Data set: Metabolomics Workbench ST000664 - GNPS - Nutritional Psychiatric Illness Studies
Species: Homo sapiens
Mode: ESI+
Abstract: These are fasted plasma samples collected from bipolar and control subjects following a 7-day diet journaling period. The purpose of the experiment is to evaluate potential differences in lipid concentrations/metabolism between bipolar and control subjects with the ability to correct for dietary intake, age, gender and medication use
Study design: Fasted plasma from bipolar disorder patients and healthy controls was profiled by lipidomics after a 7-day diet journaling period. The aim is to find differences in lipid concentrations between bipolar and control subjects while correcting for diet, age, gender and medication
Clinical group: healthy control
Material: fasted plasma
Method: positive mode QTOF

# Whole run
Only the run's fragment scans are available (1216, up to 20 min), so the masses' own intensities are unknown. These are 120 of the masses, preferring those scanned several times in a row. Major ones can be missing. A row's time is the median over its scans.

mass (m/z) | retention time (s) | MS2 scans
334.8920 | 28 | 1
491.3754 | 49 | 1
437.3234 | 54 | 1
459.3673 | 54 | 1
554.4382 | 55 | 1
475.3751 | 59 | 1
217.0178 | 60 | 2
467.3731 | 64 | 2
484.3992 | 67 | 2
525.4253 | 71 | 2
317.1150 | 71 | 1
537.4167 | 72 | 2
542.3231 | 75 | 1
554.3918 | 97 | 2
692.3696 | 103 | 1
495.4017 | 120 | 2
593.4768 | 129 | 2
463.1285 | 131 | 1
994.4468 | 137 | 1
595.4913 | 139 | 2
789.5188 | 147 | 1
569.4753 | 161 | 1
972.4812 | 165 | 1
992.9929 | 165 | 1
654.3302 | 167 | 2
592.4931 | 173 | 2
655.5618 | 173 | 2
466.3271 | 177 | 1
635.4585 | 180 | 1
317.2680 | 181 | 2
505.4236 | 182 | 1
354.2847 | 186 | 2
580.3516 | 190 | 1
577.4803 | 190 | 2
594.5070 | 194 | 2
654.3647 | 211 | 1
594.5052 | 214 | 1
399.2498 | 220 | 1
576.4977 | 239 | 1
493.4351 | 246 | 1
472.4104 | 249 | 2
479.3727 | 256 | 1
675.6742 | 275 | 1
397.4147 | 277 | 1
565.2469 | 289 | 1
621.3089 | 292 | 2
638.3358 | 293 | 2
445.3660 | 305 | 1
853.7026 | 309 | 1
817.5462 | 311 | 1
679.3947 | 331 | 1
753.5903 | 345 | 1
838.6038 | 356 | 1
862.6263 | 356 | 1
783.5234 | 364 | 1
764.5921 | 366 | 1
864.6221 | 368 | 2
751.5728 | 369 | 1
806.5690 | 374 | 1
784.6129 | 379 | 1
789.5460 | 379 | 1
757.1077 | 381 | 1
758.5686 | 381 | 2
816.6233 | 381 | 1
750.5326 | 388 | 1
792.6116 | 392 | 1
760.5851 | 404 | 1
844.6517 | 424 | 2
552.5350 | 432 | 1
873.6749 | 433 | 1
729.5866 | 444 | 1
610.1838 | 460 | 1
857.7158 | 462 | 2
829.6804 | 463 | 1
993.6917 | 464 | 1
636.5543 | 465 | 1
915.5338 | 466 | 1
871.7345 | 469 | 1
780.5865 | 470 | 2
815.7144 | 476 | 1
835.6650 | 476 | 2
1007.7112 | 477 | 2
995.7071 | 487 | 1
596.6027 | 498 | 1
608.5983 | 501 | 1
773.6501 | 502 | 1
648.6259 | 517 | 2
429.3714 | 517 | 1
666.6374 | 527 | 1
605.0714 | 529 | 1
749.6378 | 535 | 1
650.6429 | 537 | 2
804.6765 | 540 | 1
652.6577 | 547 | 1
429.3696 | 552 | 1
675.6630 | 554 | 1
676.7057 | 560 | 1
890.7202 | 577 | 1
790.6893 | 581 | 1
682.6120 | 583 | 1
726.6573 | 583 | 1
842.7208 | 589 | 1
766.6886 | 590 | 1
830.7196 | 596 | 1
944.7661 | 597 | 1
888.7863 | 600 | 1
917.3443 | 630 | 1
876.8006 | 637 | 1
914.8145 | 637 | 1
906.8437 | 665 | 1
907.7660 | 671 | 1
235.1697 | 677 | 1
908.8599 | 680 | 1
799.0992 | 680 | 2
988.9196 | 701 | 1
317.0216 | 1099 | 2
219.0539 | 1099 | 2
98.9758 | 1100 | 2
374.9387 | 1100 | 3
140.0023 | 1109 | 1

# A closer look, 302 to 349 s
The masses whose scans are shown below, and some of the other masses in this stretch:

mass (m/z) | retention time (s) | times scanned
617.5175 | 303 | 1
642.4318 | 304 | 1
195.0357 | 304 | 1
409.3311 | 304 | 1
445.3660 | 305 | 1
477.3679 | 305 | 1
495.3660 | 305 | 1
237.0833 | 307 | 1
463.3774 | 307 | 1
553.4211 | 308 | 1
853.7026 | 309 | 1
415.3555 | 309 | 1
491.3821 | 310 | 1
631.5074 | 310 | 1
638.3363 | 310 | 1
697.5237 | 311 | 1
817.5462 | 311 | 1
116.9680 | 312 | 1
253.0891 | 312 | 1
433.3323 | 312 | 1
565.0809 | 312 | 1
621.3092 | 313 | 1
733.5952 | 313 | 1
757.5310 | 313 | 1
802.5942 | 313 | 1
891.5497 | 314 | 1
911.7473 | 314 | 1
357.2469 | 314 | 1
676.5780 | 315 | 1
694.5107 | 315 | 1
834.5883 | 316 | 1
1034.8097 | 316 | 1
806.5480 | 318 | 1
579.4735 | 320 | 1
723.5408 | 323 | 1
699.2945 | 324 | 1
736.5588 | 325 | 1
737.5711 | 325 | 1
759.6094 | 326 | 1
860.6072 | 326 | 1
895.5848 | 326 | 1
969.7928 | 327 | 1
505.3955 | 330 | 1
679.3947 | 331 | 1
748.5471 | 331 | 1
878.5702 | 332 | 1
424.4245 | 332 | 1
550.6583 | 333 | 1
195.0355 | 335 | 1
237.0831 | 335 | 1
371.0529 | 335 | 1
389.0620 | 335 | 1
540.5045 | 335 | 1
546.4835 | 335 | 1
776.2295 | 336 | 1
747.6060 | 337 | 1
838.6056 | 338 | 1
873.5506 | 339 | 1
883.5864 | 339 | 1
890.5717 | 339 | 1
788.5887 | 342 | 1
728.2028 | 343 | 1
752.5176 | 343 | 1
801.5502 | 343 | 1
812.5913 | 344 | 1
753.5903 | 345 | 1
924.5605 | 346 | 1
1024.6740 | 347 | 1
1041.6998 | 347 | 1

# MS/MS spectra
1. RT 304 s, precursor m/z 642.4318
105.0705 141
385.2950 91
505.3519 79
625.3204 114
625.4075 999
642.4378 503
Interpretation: Best ion formula, uncertain: C38H60NO7+.
Ranked candidates for C38H56O7 [M+NH4]+:
CCCCCCCCCCCCCCCC(=O)OCC(O)C1OC(c2ccc(C)cc2)OC2COC(c3ccc(C)cc3)OC21 (in silico) 10%
not listed 90%
Peaks:
105.0705 = C8H9+
385.2950 = C22H41O5+
505.3519 = C30H49O6+
625.4075 = C38H57O7+ (loss of NH3)
642.4378 = C38H60NO7+ (precursor)

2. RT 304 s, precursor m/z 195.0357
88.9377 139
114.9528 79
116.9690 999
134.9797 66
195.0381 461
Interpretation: Likely inorganic or metal-containing ion.

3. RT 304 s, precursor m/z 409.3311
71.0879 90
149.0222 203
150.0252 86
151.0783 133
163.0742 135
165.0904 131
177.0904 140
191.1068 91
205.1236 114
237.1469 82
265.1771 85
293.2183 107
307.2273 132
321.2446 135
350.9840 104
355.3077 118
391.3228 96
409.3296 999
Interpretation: Best ion formula, uncertain: C25H45O4+.

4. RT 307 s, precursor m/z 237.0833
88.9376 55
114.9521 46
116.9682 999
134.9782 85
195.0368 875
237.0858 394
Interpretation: Likely inorganic or metal-containing ion.

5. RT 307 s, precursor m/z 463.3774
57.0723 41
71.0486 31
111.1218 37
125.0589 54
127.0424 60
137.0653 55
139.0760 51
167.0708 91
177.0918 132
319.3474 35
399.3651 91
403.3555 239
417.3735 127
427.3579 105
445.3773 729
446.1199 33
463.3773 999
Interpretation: Best ion formula, uncertain: C29H51O4+.
Ranked candidates for C29H50O4 [M+H]+:
Alpha-Tocospiro A, CC(=O)C1(O)C(C)=C(C)C(=O)C12CCC(C)(CCCC(C)CCCC(C)CCCC(C)C)O2 21%
CC(=O)C12OC(C)(CCCC(C)CCCC(C)CCCC(C)C)CCC1(O)C(=O)C(C)=C2C 6%
CC1=C2CCC(C)(CCCC(C)CCCC(C)CCCC(C)C)OC23OC3(C)C(C)(O)C1=O 4%
CC1=C(C)C(=O)C2(CCC(C)(CCCC(C)CCCC(C)CCCC(C)C)O2)C(C)(O)C1=O 3%
not listed 66%
Peaks:
71.0486 = C4H7O+
125.0589 = C7H9O2+
139.0760 = C8H11O2+
167.0708 = C9H11O3+
177.0918 = C11H13O2+
399.3651 = C28H47O+ (loss of CH2O2 + H2O)
403.3555 = C27H47O2+ (loss of C2H4O2)
417.3735 = C28H49O2+ (loss of CH2O2)
427.3579 = C29H47O2+ (loss of 2 H2O)
463.3773 = C29H51O4+ (precursor)

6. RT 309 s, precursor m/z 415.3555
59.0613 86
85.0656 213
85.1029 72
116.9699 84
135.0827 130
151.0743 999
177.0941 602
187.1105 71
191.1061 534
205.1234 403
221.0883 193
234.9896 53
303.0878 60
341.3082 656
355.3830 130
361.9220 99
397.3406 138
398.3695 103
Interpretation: Fragments with one fitting formula: 85.0656 C5H9O+, 59.0613 C2H7N2+.

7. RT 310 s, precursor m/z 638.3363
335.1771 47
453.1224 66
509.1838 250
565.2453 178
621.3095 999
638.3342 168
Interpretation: Best ion formula, uncertain: C33H54NO7P2+.
Ranked candidates for C33H50O7P2 [M+NH4]+:
CC(C)(C)c1ccc(OP2OCC3(CO2)COP(=O)(Oc2ccc(C(C)(C)C)cc2C(C)(C)C)OC3)c(C(C)(C)C)c1 39%
not listed 61%
Peaks:
453.1224 = C21H27O7P2+
509.1838 = C25H35O7P2+
565.2453 = C29H43O7P2+ (loss of C4H11N)
621.3095 = C33H51O7P2+ (loss of NH3)
638.3342 = C33H54NO7P2+ (precursor)

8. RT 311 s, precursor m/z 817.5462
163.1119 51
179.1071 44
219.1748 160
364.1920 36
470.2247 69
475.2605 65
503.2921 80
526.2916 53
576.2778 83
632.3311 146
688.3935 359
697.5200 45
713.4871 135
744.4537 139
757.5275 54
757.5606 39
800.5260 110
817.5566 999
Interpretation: Precursor loses NH3 to 800.5260, C2H4O2 to 757.5275.

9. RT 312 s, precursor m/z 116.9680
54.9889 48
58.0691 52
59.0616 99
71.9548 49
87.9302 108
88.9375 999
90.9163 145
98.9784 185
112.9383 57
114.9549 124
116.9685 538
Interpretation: Likely inorganic or metal-containing ion.

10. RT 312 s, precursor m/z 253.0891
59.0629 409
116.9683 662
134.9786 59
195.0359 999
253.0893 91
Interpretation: Composition C9H17O8+; not identified further. Possibly formed in the source. Much of the strong signal is not assigned to this ion.

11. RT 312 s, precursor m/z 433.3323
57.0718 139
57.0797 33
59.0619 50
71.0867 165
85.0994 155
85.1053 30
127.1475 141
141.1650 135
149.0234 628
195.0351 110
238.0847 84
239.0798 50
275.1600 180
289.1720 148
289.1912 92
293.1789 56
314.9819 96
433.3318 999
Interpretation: C27H45O4+; most likely C27H44O4 as [M+H]+. No structure assigned. This scan alone may not settle the call.
Ranked candidates for C27H44O4 [M+H]+:
CC(CCCOC(=O)c1ccccc1C(=O)OCCC(C)CC(C)(C)C)CC(C)(C)C (in silico) 11%
CC(C)CCCCCCCOC(=O)c1ccccc1C(=O)OCCCCCCC(C)C 3%
not listed 86%
Peaks:
71.0867 = C5H11+
127.1475 = C9H19+
141.1650 = C10H21+
149.0234 = C8H5O3+
433.3318 = C27H45O4+ (precursor)

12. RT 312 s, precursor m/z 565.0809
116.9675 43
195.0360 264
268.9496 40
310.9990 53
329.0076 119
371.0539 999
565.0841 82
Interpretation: Ranked ion formulas (unconfirmed): C27H22N2O8PS+, score 0.13.

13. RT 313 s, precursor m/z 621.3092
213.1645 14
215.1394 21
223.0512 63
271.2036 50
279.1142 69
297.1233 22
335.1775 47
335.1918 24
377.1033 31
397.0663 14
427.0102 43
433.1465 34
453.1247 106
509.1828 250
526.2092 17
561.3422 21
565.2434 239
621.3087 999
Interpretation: Best ion formula, uncertain: C33H51O7P2+. This scan alone may not settle the call.
Ranked candidates for C33H50O7P2 [M+H]+:
CC(C)(C)c1ccc(OP2OCC3(CO2)COP(=O)(Oc2ccc(C(C)(C)C)cc2C(C)(C)C)OC3)c(C(C)(C)C)c1 12%
CC(C)(C)c1ccc(OP2OCC3(CO2)COP(Oc2cc(O)c(C(C)(C)C)cc2C(C)(C)C)OC3)c(C(C)(C)C)c1 (in silico) 3%
not listed 85%
Peaks:
213.1645 = C16H21+
453.1247 = C21H27O7P2+
509.1828 = C25H35O7P2+
621.3087 = C33H51O7P2+ (precursor)

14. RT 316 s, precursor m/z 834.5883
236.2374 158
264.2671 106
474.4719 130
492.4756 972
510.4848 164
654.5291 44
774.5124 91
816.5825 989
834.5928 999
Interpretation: A weak lead: Hex2Cer 32:1;O2, C44H83NO13, [M+H]+.
Peaks:
236.2374 = C16H30N+
264.2671 = C18H34N+
492.4756 = C32H62NO2+
654.5291 = C38H72NO7+
816.5825 = C44H82NO12+ (loss of H2O)
834.5928 = C44H84NO13+ (precursor)

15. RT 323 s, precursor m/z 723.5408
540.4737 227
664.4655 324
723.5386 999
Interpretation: A weak lead: SM 34:2;O2, C39H77N2O6P, [M+Na]+.
Peaks:
664.4655 = C36H68NNaO6P+ (loss of C3H9N)
723.5386 = C39H77N2NaO6P+ (precursor)

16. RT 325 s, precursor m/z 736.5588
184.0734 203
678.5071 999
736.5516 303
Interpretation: Best ion formula, uncertain: C44H71N7NaO+.
Peaks:
678.5071 = C42H65N5NaO+ (loss of C2H6N2)

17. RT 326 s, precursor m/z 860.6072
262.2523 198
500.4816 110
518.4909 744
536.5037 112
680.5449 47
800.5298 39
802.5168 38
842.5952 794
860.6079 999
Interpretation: A weak lead: Hex2Cer 34:2;O2, C46H85NO13, [M+H]+.
Peaks:
262.2523 = C18H32N+
500.4816 = C34H62NO+
518.4909 = C34H64NO2+
536.5037 = C34H66NO3+
680.5449 = C40H74NO7+
842.5952 = C46H84NO12+ (loss of H2O)
860.6079 = C46H86NO13+ (precursor)

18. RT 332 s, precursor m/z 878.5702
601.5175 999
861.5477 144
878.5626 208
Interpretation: C45H85NO13P+; most likely C45H81O13P as [M+NH4]+. No structure assigned.
Peaks:
601.5175 = C39H69O4+
861.5477 = C45H82O13P+ (loss of NH3)

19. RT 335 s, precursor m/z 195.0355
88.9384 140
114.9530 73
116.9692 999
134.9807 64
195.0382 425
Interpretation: Likely inorganic or metal-containing ion.

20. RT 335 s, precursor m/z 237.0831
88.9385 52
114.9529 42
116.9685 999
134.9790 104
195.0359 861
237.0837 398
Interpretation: Likely inorganic or metal-containing ion.

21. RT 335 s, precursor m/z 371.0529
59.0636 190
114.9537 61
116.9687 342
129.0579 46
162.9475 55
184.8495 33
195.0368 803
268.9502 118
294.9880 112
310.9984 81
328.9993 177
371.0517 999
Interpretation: Likely metal adduct ion.

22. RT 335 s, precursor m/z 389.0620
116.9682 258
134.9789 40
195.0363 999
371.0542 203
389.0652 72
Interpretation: Possibly a dimer of the ion at 195.0363. Precursor loses H2O to 371.0542.

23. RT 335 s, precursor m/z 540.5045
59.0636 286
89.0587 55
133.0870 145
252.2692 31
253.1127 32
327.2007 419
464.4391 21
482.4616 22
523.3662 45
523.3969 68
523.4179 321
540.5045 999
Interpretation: Fragments with one fitting formula: 133.0870 C6H13O3+, 89.0587 C4H9O2+. Possible markers: 133.0870 (polyethylene glycol unit).

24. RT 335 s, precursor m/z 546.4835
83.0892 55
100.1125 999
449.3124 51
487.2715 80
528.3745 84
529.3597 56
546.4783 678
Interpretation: Fragments with one fitting formula: 100.1125 C6H14N+. Ranked ion formulas (unconfirmed): C35H64NO3+, score 0.09.

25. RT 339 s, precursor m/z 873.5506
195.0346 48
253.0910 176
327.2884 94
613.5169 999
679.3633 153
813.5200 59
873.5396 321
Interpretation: [M+H]+ of PI 37:4, C46H81O13P.
Peaks:
253.0910 = C9H17O8+
327.2884 = C20H39O3+
613.5169 = C40H69O4+

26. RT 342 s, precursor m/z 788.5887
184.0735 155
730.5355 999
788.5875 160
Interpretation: Best ion formula, uncertain: C42H83N3O8P+.
Ranked candidates for C42H82N3O8P [M+H]+:
CCCCCCCCCCCCCCCC(=O)OCC(COP(=O)([O-])OCC[N+](C)(C)C)OC(=O)CCCCCCCCCCCCC1(CCCC)N=N1 14%
CCCCCCCCCCCCCCCCCC(=O)OCC(COP(=O)([O-])OCC[N+](C)(C)C)OC(=O)CCCCCCCCCCC1(CCCC)N=N1 5%
CCCCCCCCCCCCCCCCCC(=O)OCC(COP(=O)([O-])OCC[N+](C)(C)C)OC(=O)CCCCC1(CCCCCCCCCC)N=N1 3%
not listed 78%
Peaks:
184.0735 = C5H15NO4P+
730.5355 = C40H77NO8P+ (loss of C2H6N2)
788.5875 = C42H83N3O8P+ (precursor)

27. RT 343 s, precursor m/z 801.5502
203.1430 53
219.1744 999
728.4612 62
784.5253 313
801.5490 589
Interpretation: [M+NH4]+ of C48H69N3O6; best candidate, uncertain: Irganox 3114, CC(C)(C)c1cc(Cn2c(=O)n(Cc3cc(C(C)(C)C)c(O)c(C(C)(C)C)c3)c(=O)n(Cc3cc(C(C)(C)C)c(O)c(C(C)(C)C)c3)c2=O)cc(C(C)(C)C)c1O.
Ranked candidates for C48H69N3O6 [M+NH4]+:
Irganox 3114, CC(C)(C)c1cc(Cn2c(=O)n(Cc3cc(C(C)(C)C)c(O)c(C(C)(C)C)c3)c(=O)n(Cc3cc(C(C)(C)C)c(O)c(C(C)(C)C)c3)c2=O)cc(C(C)(C)C)c1O 66%
not listed 34%
Peaks:
203.1430 = C14H19O+
219.1744 = C15H23O+
728.4612 = C44H62N3O6+ (loss of C4H11N)
784.5253 = C48H70N3O6+ (loss of NH3)
801.5490 = C48H73N4O6+ (precursor)

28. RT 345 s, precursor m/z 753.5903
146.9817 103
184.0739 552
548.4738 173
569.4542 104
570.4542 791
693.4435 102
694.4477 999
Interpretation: Best ion formula, uncertain: C43H82N2O6P+.
Peaks:
184.0739 = C5H15NO4P+

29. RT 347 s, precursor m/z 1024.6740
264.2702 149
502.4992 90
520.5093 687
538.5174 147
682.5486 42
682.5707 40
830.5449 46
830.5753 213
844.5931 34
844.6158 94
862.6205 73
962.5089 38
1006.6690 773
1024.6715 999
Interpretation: C52H98NO18+; most likely C52H97NO18 as [M+H]+. No structure assigned. Class: Sphingolipids.
Ranked candidates for C52H97NO18 [M+H]+:
CCCCCCCCCCCCCC=CC(O)C(COC1OC(CO)C(OC2OC(CO)C(OC3OC(CO)C(O)C(O)C3O)C(O)C2O)C(O)C1O)NC(=O)CCCCCCCCCCCCCCC 27%
iGb3Cer d18:1/16:0, CCCCCCCCCCCCCC=CC(O)C(COC1OC(CO)C(OC2OC(CO)C(O)C(OC3OC(CO)C(O)C(O)C3O)C2O)C(O)C1O)NC(=O)CCCCCCCCCCCCCCC 7%
CCCCCCCCCCCCCC=CC(O)C(COC1OC(COC2OC(COC3OC(CO)C(O)C(O)C3O)C(O)C(O)C2O)C(O)C(O)C1O)NC(=O)CCCCCCCCCCCCCCC 4%
not listed 62%
Peaks:
264.2702 = C18H34N+
502.4992 = C34H64NO+
682.5486 = C36H76NO10+
830.5449 = C40H80NO16+
830.5753 = C45H82O13+•
844.5931 = C49H82NO10+
844.6158 = C46H86NO12+
1006.6690 = C52H96NO17+ (loss of H2O)
1024.6715 = C52H98NO18+ (precursor)

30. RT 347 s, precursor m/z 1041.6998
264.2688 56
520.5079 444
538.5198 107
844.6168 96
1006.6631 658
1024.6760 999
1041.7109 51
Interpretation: Elutes with scan 29, and together they fit one molecule, C52H97NO18, as [M+H]+ there and [M+NH4]+ here. The ion is then C52H101N2O18+.
Peaks:
264.2688 = C18H34N+
844.6168 = C46H86NO12+
1006.6631 = C52H96NO17+ (loss of H2O + NH3)
1024.6760 = C52H98NO18+ (loss of NH3)
1041.7109 = C52H101N2O18+ (precursor)

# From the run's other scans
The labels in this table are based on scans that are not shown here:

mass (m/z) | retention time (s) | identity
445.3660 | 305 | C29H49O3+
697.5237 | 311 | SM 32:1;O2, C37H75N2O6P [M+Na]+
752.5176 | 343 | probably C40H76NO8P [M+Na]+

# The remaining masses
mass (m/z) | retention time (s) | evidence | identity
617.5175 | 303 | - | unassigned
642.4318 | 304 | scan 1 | tentatively C38H60NO7+
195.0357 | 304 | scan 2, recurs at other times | probably an inorganic or metal-containing ion (perhaps background, or a peak's tail)
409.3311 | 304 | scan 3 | tentatively C25H45O4+
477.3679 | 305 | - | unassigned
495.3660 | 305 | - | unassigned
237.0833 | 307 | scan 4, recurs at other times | probably an inorganic or metal-containing ion (perhaps background, or a peak's tail)
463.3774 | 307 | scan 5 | tentatively C29H51O4+
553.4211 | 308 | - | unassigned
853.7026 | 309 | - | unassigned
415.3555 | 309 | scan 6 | unassigned
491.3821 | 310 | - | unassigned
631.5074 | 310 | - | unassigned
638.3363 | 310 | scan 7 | tentatively C33H54NO7P2+
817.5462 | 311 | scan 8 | unassigned
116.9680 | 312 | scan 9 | probably an inorganic or metal-containing ion
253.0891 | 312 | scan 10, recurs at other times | probably C9H17O8+ (the spectrum may be mixed) (perhaps background, or a peak's tail)
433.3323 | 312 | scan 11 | probably C27H44O4 [M+H]+
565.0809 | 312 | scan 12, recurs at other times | unassigned (perhaps background, or a peak's tail)
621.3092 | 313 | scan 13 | tentatively C33H51O7P2+
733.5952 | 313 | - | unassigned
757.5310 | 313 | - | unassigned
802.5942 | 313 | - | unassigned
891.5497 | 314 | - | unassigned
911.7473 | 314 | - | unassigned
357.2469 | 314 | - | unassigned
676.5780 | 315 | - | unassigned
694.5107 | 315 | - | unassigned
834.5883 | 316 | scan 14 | tentatively Hex2Cer 32:1;O2, C44H83NO13 [M+H]+
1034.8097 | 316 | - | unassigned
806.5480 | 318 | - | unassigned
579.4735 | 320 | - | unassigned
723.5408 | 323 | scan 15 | tentatively SM 34:2;O2, C39H77N2O6P [M+Na]+
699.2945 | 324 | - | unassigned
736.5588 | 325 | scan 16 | tentatively C44H71N7NaO+
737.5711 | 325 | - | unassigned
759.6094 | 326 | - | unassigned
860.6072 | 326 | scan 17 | tentatively Hex2Cer 34:2;O2, C46H85NO13 [M+H]+
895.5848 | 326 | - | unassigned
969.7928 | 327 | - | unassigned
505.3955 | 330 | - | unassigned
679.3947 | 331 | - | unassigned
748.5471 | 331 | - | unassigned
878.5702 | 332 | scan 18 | probably C45H81O13P [M+NH4]+
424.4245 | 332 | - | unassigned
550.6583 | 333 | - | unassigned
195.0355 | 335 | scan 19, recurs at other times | probably an inorganic or metal-containing ion (perhaps background, or a peak's tail)
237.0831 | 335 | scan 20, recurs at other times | probably an inorganic or metal-containing ion (perhaps background, or a peak's tail)
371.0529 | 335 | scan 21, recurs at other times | probably a metal adduct ion (perhaps background, or a peak's tail)
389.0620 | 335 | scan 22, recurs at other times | unassigned (perhaps background, or a peak's tail)
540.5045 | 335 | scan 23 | unassigned
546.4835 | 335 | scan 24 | unassigned
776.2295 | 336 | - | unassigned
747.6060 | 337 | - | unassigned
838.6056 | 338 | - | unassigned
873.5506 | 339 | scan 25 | PI 37:4, C46H81O13P [M+H]+
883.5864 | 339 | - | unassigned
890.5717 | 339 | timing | probably [M+NH4]+ of the molecule that gives 873.5506 (PI 37:4)
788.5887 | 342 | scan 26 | tentatively C42H83N3O8P+
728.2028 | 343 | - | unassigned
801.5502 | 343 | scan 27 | tentatively Irganox 3114, C48H69N3O6 [M+NH4]+, usually a lab contaminant
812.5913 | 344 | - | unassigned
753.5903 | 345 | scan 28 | tentatively C43H82N2O6P+
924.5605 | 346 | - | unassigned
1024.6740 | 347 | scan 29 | probably C52H97NO18 [M+H]+
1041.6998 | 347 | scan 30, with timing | probably [M+NH4]+ of the molecule that gives 1024.6740 (C52H97NO18)

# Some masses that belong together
- At 339 s, 2 masses probably come from one molecule, PI 37:4 (C46H81O13P): 873.5506 [M+H]+ and 890.5717 [M+NH4]+.
- At 347 s, 2 masses probably come from one molecule, C52H97NO18: 1024.6740 [M+H]+ and 1041.6998 [M+NH4]+.